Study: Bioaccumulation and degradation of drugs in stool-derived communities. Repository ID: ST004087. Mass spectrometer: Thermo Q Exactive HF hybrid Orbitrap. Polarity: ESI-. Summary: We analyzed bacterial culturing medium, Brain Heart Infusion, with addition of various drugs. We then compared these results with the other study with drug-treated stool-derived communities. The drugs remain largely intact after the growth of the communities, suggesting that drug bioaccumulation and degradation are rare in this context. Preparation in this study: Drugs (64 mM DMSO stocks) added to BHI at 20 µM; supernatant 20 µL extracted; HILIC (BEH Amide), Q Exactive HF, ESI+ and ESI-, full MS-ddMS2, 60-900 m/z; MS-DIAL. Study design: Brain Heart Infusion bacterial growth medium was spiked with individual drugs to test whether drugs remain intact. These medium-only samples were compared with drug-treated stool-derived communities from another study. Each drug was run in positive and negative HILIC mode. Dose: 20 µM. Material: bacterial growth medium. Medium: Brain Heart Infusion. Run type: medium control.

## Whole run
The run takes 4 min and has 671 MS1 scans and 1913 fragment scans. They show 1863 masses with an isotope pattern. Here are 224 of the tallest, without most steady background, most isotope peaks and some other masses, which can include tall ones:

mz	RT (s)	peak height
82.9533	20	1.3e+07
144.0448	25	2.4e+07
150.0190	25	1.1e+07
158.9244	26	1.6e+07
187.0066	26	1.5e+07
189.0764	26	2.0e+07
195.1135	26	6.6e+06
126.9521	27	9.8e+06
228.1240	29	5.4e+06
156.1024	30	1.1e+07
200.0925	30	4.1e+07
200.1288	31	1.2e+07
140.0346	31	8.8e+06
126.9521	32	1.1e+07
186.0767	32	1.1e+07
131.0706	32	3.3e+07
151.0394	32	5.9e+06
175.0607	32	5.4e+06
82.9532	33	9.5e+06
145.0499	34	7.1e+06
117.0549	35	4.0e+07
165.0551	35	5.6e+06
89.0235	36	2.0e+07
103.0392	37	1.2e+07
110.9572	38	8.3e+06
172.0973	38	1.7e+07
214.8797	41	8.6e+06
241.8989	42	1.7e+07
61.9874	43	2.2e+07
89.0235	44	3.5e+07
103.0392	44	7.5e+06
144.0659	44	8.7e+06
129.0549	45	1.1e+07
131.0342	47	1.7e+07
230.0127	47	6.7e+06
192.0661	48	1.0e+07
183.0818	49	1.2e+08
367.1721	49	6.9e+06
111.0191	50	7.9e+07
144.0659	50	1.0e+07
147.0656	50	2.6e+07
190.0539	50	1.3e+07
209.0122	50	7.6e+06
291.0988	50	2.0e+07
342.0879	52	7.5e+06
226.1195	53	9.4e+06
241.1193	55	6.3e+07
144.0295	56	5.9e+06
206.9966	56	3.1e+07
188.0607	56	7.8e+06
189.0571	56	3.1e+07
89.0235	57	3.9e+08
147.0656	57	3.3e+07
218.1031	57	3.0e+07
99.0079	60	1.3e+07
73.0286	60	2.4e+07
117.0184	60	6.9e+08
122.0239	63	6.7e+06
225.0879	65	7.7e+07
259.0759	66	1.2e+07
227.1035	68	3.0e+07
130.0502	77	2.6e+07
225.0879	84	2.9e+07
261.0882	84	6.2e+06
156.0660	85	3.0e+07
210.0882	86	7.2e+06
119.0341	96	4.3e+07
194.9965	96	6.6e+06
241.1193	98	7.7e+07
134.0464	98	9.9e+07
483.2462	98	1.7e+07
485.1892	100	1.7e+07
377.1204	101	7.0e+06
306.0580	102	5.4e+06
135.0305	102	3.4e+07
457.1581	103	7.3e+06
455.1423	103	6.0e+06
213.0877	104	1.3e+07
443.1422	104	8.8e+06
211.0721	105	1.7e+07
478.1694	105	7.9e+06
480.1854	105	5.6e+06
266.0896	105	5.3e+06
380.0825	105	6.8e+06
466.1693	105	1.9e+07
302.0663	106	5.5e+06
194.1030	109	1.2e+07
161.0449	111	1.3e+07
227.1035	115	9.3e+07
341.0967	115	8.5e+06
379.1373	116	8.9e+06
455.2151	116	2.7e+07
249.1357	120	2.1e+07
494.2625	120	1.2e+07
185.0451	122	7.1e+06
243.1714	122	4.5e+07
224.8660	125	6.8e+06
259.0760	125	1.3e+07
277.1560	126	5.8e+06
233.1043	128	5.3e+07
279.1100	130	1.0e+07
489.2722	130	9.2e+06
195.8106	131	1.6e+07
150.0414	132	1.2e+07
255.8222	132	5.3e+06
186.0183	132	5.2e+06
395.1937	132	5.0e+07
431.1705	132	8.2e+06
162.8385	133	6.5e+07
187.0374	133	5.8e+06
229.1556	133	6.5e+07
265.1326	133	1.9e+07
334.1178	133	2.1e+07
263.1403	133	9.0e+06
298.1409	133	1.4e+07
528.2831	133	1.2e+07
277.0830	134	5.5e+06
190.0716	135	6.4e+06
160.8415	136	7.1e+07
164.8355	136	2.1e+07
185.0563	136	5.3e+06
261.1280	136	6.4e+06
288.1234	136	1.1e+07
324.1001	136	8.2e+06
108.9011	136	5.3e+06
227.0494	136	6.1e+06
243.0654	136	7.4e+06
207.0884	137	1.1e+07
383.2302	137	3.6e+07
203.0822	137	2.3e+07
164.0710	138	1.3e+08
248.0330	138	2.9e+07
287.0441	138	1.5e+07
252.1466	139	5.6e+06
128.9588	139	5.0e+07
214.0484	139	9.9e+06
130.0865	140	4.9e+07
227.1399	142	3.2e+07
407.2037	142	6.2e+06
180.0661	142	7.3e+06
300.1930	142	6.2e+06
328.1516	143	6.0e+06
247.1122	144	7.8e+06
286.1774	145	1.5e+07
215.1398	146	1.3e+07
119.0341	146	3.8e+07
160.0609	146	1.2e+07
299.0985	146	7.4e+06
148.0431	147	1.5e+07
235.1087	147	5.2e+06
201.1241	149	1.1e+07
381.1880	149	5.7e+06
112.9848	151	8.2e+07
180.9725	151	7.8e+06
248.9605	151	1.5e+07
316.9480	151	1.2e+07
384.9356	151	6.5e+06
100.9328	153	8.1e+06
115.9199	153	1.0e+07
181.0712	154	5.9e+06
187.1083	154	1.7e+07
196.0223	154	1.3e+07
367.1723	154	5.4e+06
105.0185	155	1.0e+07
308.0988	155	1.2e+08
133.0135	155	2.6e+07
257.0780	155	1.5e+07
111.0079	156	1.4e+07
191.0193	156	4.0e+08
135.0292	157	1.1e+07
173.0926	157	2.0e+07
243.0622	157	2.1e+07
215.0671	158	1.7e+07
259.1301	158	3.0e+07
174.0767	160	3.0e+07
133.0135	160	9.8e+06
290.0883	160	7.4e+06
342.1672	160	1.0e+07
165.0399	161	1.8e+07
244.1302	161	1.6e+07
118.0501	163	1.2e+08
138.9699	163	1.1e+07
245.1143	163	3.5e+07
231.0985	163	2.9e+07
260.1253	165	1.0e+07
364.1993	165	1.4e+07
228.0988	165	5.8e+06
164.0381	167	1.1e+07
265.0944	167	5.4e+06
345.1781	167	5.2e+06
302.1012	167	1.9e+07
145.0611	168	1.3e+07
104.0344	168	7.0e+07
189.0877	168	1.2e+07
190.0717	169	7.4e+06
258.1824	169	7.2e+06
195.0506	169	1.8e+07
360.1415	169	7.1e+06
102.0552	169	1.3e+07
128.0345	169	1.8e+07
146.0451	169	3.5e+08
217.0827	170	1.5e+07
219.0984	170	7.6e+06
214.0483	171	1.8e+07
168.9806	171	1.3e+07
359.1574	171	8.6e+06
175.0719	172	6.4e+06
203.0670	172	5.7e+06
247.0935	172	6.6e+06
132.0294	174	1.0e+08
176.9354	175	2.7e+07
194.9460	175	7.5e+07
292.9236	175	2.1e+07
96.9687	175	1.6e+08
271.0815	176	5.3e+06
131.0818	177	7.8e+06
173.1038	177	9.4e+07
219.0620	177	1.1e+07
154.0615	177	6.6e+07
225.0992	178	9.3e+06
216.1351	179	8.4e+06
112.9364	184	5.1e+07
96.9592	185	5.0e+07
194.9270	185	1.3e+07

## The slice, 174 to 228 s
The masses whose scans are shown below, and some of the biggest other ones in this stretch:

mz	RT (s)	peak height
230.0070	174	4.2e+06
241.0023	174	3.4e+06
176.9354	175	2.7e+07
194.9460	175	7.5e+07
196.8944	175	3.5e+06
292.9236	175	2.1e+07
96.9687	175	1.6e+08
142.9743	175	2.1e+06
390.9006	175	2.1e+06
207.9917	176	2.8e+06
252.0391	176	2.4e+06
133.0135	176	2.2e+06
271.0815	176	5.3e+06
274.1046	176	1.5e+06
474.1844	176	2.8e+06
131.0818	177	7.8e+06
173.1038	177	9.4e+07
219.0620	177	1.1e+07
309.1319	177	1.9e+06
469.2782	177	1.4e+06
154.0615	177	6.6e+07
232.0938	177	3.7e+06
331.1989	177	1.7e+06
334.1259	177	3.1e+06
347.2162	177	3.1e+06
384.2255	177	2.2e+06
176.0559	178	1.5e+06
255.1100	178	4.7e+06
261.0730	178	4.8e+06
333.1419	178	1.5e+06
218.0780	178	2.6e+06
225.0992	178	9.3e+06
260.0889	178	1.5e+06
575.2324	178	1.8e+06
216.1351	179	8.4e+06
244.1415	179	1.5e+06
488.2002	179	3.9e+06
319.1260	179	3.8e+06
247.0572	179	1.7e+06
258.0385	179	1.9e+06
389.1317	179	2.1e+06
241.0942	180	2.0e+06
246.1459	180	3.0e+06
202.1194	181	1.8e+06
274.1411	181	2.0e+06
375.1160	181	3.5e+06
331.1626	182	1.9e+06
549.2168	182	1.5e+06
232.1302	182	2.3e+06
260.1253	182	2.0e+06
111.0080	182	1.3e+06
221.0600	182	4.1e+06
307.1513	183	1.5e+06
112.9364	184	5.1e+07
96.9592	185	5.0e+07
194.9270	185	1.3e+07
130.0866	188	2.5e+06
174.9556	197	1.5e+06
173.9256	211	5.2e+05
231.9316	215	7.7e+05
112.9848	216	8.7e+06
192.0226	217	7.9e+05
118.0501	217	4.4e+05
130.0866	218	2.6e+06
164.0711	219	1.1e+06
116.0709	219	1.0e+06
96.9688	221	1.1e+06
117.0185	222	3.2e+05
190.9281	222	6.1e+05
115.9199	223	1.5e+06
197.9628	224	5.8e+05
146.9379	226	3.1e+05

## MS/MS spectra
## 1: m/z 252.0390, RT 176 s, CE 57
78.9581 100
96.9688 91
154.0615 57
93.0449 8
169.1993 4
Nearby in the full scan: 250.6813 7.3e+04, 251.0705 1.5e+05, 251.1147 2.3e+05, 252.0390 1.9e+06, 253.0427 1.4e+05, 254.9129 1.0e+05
Tentative composition C6H11N3O6P-.
Peaks: 78.9581 O3P-; 93.0449 C5H5N2-; 96.9688 H2O4P-; 154.0615 C6H8N3O2-

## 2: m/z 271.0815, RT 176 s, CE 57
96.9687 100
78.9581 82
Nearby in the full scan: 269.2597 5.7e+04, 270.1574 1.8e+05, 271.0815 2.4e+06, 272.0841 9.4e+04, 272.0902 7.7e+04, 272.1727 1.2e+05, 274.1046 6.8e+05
Ranked ion formulas (unconfirmed): C6H16N4O6P-, score 0.18.

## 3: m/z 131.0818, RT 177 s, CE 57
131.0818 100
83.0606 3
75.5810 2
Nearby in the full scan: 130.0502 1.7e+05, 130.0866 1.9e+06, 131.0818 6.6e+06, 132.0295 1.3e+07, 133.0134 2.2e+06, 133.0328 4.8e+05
C5H11N2O2-; most likely C5H12N2O2 as [M-H]-. No structure assigned. A better scan would help confirm this.
Possible structures for C5H12N2O2 [M-H]- (probability): Ornithine, NCCCC(N)C(=O)O: 29%; something else: 71%
Peaks: 83.0606 C4H7N2-; 131.0818 C5H11N2O2- precursor

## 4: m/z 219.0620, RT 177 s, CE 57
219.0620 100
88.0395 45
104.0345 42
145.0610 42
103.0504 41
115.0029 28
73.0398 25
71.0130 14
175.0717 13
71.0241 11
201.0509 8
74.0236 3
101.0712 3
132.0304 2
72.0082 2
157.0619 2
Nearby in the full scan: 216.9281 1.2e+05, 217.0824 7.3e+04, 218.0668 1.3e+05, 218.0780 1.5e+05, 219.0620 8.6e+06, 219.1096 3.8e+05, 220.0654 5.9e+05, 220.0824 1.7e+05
Tentatively H-ser-asp-oh, NC(CO)C(=O)NC(CC(=O)O)C(=O)O or a related isomer (C7H12N2O6, [M-H]-).
Peaks: 71.0130 C3H3O2-; 71.0241 C2H3N2O-; 72.0082 C2H2NO2-; 73.0398 C2H5N2O-; 74.0236 C2H4NO2-; 88.0395 C3H6NO2-; 101.0712 C4H9N2O-; 103.0504 C3H7N2O2-; 104.0345 C3H6NO3-; 115.0029 C4H3O4-; 132.0304 C4H6NO4-; 145.0610 C5H9N2O3-; 157.0619 C6H9N2O3-; 175.0717 C6H11N2O4-; 201.0509 C7H9N2O5-; 219.0620 C7H11N2O6- precursor

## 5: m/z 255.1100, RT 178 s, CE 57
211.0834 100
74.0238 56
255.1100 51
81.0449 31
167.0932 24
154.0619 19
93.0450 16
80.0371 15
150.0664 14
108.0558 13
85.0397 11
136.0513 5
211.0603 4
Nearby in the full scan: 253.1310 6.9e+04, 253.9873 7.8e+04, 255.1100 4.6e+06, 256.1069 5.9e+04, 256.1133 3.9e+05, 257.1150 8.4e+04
[M-H]- of C10H16N4O4; probably Histidylthreonine, CC(O)C(NC(=O)C(N)Cc1c[nH]cn1)C(=O)O or a near isomer.
Peaks: 74.0238 C2H4NO2-; 81.0449 C4H5N2-; 85.0397 C3H5N2O-; 93.0450 C5H5N2-; 108.0558 C5H6N3-; 136.0513 C6H6N3O-; 150.0664 C7H8N3O-; 154.0619 C6H8N3O2-; 167.0932 C7H11N4O-; 211.0834 C8H11N4O3-; 255.1100 C10H15N4O4- precursor

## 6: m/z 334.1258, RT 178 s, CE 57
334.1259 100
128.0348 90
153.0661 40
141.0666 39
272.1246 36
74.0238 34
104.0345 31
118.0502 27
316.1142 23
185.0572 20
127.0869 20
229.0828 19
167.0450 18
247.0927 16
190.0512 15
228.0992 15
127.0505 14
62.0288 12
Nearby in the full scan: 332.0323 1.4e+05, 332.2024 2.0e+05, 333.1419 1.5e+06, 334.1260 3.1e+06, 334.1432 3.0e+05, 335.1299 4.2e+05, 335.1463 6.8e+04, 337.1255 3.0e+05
Tentatively Thr-Glu-Ser, CC(O)C(N)C(=O)NC(CCC(=O)O)C(=O)NC(CO)C(=O)O or a related isomer (C12H21N3O8, [M-H]-).
Peaks: 74.0238 C2H4NO2-; 104.0345 C3H6NO3-; 118.0502 C4H8NO3-; 127.0505 C5H7N2O2-; 127.0869 C6H11N2O-; 128.0348 C5H6NO3-; 141.0666 C6H9N2O2-; 153.0661 C7H9N2O2-; 167.0450 C7H7N2O3-; 185.0572 C7H9N2O4-; 190.0512 C10H8NO3-; 229.0828 C9H13N2O5-; 247.0927 C9H15N2O6-; 272.1246 C11H18N3O5-; 316.1142 C12H18N3O7-; 334.1259 C12H20N3O8- precursor

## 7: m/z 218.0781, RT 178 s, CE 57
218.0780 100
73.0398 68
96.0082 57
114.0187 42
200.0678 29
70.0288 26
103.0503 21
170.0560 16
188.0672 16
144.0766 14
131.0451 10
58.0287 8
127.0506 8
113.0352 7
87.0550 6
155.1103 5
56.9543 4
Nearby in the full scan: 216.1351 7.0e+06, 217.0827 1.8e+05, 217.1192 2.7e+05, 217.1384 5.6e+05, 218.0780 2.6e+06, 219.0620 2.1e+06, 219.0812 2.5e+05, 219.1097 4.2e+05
Tentatively Ser-Asn, NC(=O)CC(NC(=O)C(N)CO)C(=O)O or a related isomer (C7H13N3O5, [M-H]-).
Peaks: 58.0287 C2H4NO-; 70.0288 C3H4NO-; 73.0398 C2H5N2O-; 87.0550 C3H7N2O-; 96.0082 C4H2NO2-; 103.0503 C3H7N2O2-; 113.0352 C4H5N2O2-; 114.0187 C4H4NO3-; 127.0506 C5H7N2O2-; 131.0451 C4H7N2O3-; 144.0766 C5H10N3O2-; 170.0560 C6H8N3O3-; 188.0672 C6H10N3O4-; 200.0678 C7H10N3O4-; 218.0780 C7H12N3O5- precursor

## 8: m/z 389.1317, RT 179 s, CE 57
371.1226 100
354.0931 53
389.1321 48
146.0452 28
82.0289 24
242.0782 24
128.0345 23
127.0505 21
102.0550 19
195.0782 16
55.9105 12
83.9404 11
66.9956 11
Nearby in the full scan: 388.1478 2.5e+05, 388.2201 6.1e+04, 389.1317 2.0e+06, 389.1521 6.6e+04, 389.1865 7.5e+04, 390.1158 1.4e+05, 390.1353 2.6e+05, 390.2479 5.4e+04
Ion formula C14H21N4O9-; adduct and structure open.
Peaks: 82.0289 C4H4NO-; 102.0550 C4H8NO2-; 127.0505 C5H7N2O2-; 128.0345 C5H6NO3-; 146.0452 C5H8NO4-; 354.0931 C14H16N3O8-; 389.1321 C14H21N4O9- precursor

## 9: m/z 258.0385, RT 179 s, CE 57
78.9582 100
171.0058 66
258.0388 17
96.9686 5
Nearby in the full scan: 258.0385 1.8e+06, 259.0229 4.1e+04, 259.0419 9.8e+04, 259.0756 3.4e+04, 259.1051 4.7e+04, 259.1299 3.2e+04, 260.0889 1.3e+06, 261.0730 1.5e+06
[M-H]- of C6H14NO8P; best candidate, uncertain: glycero-3-phosphoserine, NC(COP(=O)(O)OCC(O)CO)C(=O)O.
Possible structures for C6H14NO8P [M-H]- (probability): glycero-3-phosphoserine, NC(COP(=O)(O)OCC(O)CO)C(=O)O: 64%; NC(COP(=O)(O)OC(CO)CO)C(=O)O: 5%; something else: 31%
Peaks: 78.9582 O3P-; 96.9686 H2O4P-; 171.0058 C3H8O6P-; 258.0388 C6H13NO8P- precursor

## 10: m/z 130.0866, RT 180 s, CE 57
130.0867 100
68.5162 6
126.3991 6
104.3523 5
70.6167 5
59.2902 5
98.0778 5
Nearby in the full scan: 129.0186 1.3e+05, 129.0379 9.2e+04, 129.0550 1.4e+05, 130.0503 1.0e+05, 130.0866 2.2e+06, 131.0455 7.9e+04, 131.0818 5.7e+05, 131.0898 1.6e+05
Tentative composition C6H12NO2-. A better scan would help confirm this.

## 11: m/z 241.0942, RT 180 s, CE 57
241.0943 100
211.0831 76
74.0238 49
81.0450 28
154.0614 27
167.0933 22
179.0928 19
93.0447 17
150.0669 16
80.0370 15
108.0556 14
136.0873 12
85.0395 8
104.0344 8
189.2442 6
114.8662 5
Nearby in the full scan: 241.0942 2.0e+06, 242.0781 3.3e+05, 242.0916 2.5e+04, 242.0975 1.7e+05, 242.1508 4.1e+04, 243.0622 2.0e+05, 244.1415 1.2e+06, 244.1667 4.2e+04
Tentatively Histidylserine, NC(Cc1c[nH]cn1)C(=O)NC(CO)C(=O)O or a related isomer (C9H14N4O4, [M-H]-).
Peaks: 74.0238 C2H4NO2-; 81.0450 C4H5N2-; 85.0395 C3H5N2O-; 93.0447 C5H5N2-; 104.0344 C3H6NO3-; 108.0556 C5H6N3-; 136.0873 C7H10N3-; 150.0669 C7H8N3O-; 154.0614 C6H8N3O2-; 167.0933 C7H11N4O-; 179.0928 C8H11N4O-; 211.0831 C8H11N4O3-; 241.0943 C9H13N4O4- precursor

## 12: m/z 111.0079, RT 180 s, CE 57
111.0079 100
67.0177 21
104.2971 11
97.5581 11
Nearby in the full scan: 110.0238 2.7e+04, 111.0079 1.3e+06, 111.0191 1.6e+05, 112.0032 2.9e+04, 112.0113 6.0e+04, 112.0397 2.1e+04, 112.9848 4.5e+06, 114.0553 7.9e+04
Ion formula C5H3O3-; adduct and structure open. A better scan would help confirm this.

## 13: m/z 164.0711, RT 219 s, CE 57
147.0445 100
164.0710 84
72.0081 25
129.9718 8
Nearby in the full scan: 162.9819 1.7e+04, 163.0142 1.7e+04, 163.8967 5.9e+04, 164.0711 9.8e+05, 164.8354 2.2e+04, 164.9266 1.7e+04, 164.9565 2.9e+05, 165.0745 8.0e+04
C9H10NO2-; most likely C9H11NO2 as [M-H]-. No structure assigned.
Possible structures for C9H11NO2 [M-H]- (probability): Phenylalanine, NC(Cc1ccccc1)C(=O)O: 30%; something else: 70%
Peaks: 72.0081 C2H2NO2-; 147.0445 C9H7O2-; 164.0710 C9H10NO2- precursor

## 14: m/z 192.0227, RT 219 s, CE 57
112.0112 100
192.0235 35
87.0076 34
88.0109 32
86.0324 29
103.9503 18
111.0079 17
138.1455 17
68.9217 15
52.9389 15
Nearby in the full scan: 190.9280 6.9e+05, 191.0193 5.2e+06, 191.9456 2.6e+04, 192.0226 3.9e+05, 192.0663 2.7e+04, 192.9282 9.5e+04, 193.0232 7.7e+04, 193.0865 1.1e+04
Tentative composition C6H7O7-. The selected precursor is its M+1 isotope peak.

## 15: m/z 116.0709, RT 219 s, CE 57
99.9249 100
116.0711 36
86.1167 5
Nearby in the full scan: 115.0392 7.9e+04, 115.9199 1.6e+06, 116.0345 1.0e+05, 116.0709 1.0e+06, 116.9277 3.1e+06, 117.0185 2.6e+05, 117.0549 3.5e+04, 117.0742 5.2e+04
Tentative composition C5H10NO2-. The spectrum may be mixed.

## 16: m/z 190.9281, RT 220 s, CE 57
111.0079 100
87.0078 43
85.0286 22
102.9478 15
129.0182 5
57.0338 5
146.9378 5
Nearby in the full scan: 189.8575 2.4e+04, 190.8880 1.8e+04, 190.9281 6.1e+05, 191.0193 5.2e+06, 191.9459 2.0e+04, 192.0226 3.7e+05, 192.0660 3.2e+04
Reads as inorganic or metal-containing ion. A better scan would help confirm this. The spectrum may be mixed.

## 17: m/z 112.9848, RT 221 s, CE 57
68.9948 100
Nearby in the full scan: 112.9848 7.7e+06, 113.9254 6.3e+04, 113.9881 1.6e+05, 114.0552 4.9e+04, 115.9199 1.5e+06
[M-H]- of C2HF3O2; best candidate, uncertain: Trifluoroacetic acid, O=C(O)C(F)(F)F.
Possible structures for C2HF3O2 [M-H]- (probability): Trifluoroacetic acid, O=C(O)C(F)(F)F: 60%; something else: 40%
Peaks: 68.9948 CF3-

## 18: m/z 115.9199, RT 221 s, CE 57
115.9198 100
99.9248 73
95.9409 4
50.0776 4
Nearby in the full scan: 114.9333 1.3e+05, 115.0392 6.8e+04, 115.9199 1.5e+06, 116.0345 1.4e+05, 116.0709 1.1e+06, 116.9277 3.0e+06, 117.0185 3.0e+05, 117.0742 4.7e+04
Reads as inorganic or metal-containing ion. A better scan would help confirm this.

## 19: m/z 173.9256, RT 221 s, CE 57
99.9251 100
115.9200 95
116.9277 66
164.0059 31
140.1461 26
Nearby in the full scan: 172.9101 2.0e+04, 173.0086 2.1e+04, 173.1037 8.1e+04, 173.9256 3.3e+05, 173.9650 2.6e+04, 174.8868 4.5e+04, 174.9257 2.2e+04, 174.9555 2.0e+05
Reads as metal adduct ion.

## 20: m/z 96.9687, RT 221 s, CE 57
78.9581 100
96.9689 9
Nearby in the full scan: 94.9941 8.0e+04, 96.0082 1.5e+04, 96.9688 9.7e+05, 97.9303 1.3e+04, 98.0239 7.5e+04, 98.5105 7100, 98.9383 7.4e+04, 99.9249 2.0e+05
Tentative composition CH2ClO3-. A better scan would help confirm this.
Peaks: 78.9581 CClO2-; 96.9689 CH2ClO3- precursor

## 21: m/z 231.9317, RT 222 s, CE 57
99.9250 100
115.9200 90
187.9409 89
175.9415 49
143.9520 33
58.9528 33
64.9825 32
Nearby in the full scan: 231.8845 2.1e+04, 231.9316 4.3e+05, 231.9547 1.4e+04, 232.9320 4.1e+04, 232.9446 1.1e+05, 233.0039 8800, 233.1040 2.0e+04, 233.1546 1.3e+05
Reads as inorganic or metal-containing ion.

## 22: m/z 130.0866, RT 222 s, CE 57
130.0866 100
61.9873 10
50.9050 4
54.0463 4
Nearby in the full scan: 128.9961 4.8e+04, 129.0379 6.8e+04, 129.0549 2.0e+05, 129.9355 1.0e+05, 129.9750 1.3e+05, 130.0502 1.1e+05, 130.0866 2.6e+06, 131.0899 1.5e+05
Tentative composition C6H12NO2-.

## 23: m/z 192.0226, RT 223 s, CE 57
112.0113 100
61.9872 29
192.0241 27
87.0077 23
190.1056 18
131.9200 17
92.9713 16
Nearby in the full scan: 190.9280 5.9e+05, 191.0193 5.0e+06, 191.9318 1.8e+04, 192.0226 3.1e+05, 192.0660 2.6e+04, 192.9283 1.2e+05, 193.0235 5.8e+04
Tentative composition C6H7O7-. The selected precursor is its M+1 isotope peak.

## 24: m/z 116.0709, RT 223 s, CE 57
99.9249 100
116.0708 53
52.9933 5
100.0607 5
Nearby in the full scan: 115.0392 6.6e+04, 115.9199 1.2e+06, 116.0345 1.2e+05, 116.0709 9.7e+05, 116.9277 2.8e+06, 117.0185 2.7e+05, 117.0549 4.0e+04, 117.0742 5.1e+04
Tentative composition C5H10NO2-. The spectrum may be mixed.

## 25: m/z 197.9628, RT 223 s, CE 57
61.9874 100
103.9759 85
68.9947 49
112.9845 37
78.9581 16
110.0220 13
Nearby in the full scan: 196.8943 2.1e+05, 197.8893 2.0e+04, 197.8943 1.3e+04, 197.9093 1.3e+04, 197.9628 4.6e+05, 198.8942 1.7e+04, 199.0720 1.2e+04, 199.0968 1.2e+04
Likely salt cluster ion: C2NO5F3Na-.

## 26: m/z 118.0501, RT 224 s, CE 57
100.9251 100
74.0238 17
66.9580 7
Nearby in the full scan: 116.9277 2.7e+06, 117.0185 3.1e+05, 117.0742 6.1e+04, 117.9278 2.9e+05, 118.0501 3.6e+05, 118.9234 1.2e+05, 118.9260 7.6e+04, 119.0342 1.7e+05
Tentative composition C4H8NO3-. The spectrum may be mixed.

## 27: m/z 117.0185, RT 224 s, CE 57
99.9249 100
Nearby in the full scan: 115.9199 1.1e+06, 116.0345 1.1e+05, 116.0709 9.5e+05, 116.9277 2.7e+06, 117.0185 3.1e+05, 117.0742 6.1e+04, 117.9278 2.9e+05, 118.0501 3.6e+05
Ion formula C4H5O4-; adduct and structure open. The spectrum may be mixed.

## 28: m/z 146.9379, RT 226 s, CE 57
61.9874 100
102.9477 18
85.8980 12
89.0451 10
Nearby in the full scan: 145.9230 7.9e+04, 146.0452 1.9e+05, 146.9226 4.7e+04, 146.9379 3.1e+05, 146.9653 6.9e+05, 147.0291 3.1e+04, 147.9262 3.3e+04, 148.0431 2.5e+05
Reads as inorganic or metal-containing ion. The spectrum may be mixed.

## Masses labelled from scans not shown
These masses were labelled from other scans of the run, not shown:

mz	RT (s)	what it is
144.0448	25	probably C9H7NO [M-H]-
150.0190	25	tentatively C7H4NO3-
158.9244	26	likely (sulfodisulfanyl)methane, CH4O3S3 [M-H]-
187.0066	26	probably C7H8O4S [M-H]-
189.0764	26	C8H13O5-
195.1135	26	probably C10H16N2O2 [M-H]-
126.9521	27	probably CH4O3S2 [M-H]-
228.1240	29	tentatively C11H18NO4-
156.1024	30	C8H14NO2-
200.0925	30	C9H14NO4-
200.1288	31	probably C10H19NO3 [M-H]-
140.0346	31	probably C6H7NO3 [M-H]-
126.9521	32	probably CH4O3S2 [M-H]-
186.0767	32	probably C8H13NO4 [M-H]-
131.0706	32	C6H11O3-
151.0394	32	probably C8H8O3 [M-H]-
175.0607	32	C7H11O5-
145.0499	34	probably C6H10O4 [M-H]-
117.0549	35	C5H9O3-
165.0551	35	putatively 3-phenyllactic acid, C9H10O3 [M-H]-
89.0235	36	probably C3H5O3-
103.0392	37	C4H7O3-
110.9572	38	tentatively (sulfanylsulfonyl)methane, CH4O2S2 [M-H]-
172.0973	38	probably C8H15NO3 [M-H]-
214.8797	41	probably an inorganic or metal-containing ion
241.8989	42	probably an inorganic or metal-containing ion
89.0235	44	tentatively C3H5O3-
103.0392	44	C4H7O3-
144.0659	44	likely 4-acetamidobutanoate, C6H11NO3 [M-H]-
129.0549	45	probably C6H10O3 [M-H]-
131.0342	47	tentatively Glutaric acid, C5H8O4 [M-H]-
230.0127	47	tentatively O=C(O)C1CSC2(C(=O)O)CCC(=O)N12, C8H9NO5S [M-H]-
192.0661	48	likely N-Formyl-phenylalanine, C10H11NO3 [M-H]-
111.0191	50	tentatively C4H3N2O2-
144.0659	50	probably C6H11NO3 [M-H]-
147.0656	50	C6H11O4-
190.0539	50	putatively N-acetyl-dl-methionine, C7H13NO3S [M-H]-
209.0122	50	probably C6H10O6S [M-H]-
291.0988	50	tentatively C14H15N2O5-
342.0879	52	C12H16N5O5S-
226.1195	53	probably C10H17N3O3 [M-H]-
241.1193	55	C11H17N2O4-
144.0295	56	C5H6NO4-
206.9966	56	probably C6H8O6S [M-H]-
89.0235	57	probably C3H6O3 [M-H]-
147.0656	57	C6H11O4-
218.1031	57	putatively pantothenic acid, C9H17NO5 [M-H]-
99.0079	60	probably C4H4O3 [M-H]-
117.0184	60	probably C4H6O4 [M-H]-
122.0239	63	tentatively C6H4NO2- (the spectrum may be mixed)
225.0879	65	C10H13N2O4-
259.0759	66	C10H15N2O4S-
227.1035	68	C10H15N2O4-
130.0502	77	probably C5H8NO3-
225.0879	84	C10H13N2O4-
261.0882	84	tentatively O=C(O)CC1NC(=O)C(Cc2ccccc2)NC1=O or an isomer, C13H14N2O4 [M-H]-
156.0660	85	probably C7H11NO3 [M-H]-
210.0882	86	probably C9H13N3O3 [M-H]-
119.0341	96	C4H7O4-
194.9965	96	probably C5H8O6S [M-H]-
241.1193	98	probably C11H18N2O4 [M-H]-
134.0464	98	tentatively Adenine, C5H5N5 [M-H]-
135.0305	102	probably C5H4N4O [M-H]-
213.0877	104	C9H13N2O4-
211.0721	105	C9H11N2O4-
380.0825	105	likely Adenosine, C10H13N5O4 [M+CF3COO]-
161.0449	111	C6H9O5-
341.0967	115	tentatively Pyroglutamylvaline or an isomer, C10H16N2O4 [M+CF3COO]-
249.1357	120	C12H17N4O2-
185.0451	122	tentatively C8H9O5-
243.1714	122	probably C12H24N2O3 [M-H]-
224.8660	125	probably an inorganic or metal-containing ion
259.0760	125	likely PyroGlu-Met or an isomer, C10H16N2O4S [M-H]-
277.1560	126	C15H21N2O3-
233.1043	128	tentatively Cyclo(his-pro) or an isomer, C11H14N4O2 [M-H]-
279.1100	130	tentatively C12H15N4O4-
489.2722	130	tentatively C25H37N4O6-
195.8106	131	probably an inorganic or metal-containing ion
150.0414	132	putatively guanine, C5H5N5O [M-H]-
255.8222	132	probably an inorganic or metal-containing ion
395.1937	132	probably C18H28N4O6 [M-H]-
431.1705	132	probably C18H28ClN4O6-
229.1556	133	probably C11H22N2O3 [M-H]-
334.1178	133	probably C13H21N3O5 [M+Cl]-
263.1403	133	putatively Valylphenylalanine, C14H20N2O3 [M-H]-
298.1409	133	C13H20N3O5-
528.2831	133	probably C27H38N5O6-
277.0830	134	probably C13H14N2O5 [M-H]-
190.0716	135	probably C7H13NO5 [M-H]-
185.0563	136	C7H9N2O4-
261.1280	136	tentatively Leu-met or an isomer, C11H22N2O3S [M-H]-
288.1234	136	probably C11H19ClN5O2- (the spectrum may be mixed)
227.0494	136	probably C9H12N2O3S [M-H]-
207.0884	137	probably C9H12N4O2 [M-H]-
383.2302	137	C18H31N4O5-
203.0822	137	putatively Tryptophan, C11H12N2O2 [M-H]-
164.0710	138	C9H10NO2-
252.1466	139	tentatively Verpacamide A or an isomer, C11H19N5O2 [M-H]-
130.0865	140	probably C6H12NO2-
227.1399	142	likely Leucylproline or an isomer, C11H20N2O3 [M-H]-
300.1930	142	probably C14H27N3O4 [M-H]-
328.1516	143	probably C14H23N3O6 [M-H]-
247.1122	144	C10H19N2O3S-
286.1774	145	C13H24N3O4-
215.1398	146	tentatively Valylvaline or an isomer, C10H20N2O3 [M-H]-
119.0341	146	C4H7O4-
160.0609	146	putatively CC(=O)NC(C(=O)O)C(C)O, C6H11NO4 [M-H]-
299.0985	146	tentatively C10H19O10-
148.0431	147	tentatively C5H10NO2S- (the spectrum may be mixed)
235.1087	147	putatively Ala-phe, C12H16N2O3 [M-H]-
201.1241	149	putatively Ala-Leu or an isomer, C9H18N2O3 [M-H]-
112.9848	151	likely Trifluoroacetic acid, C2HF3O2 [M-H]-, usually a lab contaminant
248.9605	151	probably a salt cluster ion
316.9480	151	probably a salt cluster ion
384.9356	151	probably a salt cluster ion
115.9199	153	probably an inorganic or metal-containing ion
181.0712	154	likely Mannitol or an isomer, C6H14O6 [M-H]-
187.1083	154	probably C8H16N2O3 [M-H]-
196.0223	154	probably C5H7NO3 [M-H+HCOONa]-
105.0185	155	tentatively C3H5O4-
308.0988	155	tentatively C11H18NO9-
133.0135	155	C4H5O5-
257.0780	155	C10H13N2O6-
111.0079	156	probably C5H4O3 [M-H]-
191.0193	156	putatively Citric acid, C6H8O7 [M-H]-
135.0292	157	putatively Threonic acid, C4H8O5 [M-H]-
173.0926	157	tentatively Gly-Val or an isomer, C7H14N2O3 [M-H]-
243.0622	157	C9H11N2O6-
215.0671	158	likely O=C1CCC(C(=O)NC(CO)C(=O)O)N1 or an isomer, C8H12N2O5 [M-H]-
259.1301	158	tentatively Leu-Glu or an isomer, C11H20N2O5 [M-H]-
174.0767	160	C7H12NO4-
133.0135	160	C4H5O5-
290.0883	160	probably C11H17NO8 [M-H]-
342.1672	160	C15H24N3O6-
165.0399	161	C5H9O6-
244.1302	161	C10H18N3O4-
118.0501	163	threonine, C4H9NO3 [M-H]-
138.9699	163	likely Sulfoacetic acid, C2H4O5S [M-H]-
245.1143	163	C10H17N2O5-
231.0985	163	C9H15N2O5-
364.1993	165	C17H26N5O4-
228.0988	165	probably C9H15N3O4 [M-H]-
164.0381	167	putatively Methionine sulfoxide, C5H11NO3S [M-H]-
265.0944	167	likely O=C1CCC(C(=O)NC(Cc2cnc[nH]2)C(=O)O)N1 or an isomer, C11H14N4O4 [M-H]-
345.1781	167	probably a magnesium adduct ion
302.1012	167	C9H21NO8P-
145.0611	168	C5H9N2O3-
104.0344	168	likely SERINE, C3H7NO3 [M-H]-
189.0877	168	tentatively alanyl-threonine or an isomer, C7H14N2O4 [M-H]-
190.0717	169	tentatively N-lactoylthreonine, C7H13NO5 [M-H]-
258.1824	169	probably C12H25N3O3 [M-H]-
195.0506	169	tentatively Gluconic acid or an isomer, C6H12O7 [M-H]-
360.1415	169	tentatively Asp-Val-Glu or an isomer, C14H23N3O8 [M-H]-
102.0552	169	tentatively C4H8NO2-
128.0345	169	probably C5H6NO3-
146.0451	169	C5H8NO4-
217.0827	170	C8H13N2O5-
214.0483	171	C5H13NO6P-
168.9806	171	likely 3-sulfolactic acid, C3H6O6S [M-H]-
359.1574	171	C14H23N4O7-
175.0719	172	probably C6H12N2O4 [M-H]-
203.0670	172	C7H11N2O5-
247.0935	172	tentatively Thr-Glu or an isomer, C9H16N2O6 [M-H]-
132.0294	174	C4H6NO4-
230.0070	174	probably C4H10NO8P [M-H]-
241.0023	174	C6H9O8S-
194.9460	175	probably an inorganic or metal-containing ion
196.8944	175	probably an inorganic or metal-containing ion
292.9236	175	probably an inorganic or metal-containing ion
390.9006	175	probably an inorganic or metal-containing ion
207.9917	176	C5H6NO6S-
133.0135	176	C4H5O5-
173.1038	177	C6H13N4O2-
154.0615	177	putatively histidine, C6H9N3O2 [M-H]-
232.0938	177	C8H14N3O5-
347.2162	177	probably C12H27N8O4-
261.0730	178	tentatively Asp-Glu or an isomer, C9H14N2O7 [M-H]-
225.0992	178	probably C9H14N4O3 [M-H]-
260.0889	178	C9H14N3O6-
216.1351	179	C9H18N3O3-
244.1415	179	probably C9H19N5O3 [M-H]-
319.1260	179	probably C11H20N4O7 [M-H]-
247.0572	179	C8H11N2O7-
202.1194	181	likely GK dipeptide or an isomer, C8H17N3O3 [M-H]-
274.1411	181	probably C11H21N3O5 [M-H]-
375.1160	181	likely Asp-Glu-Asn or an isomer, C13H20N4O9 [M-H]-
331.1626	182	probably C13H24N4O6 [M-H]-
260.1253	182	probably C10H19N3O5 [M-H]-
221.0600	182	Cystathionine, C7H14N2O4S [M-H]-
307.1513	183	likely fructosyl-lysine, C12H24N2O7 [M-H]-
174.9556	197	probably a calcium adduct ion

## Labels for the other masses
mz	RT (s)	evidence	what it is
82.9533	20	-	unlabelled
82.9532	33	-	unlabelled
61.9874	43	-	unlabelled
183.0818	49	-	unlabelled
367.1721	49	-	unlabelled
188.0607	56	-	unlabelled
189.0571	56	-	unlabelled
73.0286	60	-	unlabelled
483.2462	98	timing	probably [2M-H]- of the molecule that gives 241.1193 (C11H18N2O4)
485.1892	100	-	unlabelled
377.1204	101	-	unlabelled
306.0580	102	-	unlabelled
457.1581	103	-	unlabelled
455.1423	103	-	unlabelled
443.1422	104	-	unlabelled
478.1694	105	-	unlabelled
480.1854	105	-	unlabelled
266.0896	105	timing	probably [M-H]- of the molecule that gives 380.0825 (likely Adenosine)
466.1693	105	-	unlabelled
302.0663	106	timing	probably [M+Cl]- of the molecule that gives 380.0825 (likely Adenosine)
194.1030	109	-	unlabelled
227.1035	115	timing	probably [M-H]- of the molecule that gives 341.0967 (tentatively Pyroglutamylvaline or an isomer)
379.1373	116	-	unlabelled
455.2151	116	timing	probably [2M-H]- of the molecule that gives 341.0967 (tentatively Pyroglutamylvaline or an isomer)
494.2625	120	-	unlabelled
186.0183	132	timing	probably [M+Cl]- of the molecule that gives 150.0414 (putatively guanine)
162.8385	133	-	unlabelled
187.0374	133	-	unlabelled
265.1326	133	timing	probably [M+Cl]- of the molecule that gives 229.1556 (C11H22N2O3)
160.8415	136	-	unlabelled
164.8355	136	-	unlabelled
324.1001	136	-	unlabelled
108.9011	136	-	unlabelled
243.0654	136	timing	probably [M+Cl]- of the molecule that gives 207.0884 (C9H12N4O2)
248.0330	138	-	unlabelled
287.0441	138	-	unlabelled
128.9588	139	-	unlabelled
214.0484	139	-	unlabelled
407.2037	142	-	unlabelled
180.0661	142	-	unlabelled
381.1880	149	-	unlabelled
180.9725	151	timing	probably [M-H+HCOONa]- of the molecule that gives 112.9848 (likely Trifluoroacetic acid), usually a lab contaminant
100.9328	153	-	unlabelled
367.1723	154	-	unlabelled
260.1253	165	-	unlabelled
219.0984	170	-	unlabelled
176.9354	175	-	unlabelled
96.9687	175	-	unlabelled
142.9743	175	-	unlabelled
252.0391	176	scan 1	tentatively C6H11N3O6P-
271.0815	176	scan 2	unlabelled
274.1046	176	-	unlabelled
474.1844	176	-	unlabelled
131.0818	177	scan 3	probably C5H12N2O2 [M-H]-
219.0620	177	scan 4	tentatively H-ser-asp-oh or an isomer, C7H12N2O6 [M-H]-
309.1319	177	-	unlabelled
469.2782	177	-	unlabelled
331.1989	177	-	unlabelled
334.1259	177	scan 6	tentatively Thr-Glu-Ser or an isomer, C12H21N3O8 [M-H]-
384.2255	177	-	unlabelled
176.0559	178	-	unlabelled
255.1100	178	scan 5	likely Histidylthreonine or an isomer, C10H16N4O4 [M-H]-
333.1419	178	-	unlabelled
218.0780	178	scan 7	tentatively Ser-Asn or an isomer, C7H13N3O5 [M-H]-
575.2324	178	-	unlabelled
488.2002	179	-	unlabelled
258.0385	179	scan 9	tentatively glycero-3-phosphoserine, C6H14NO8P [M-H]-
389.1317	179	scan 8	C14H21N4O9-
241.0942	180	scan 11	tentatively Histidylserine or an isomer, C9H14N4O4 [M-H]-
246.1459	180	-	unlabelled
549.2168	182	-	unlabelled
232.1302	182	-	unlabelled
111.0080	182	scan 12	probably C5H3O3-
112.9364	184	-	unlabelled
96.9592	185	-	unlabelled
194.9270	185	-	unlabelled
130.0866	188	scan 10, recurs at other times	tentatively C6H12NO2- (perhaps background, or a peak's tail)
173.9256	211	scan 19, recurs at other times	probably a metal adduct ion (perhaps background, or a peak's tail)
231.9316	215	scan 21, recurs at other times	probably an inorganic or metal-containing ion (perhaps background, or a peak's tail)
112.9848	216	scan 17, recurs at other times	tentatively Trifluoroacetic acid, C2HF3O2 [M-H]-, usually a lab contaminant (perhaps background, or a peak's tail)
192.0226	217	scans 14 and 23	perhaps an isotope peak of C6H7O7-
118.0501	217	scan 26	tentatively C4H8NO3- (the spectrum may be mixed)
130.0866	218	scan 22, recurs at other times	tentatively C6H12NO2- (perhaps background, or a peak's tail)
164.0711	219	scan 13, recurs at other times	probably C9H11NO2 [M-H]- (perhaps background, or a peak's tail)
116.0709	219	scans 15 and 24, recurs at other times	tentatively C5H10NO2- (the spectrum may be mixed) (perhaps background, or a peak's tail)
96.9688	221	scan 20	tentatively CH2ClO3-
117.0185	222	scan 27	probably C4H5O4- (the spectrum may be mixed)
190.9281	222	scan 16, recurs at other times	probably an inorganic or metal-containing ion (perhaps background, or a peak's tail)
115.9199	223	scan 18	probably an inorganic or metal-containing ion
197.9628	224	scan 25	probably a salt cluster ion
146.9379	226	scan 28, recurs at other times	probably an inorganic or metal-containing ion (perhaps background, or a peak's tail)

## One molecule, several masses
- At 98 s, 2 masses probably come from one molecule, C11H18N2O4: 241.1193 [M-H]- and 483.2462 [2M-H]-.
- At 105 s, 3 masses probably come from one molecule, likely Adenosine (C10H13N5O4): 380.0825 [M+CF3COO]-, 266.0896 [M-H]- and 302.0663 [M+Cl]-.
- At 115 s, 3 masses probably come from one molecule, tentatively Pyroglutamylvaline or an isomer (C10H16N2O4): 341.0967 [M+CF3COO]-, 227.1035 [M-H]- and 455.2151 [2M-H]-.
- At 132 s, 2 masses probably come from one molecule, putatively guanine (C5H5N5O): 150.0414 [M-H]- and 186.0183 [M+Cl]-.
- At 133 s, 2 masses probably come from one molecule, C11H22N2O3: 229.1556 [M-H]- and 265.1326 [M+Cl]-.
- At 137 s, 2 masses probably come from one molecule, C9H12N4O2: 207.0884 [M-H]- and 243.0654 [M+Cl]-.
- At 151 s, 2 masses probably come from one molecule, likely Trifluoroacetic acid (C2HF3O2), usually a lab contaminant: 112.9848 [M-H]- and 180.9725 [M-H+HCOONa]-.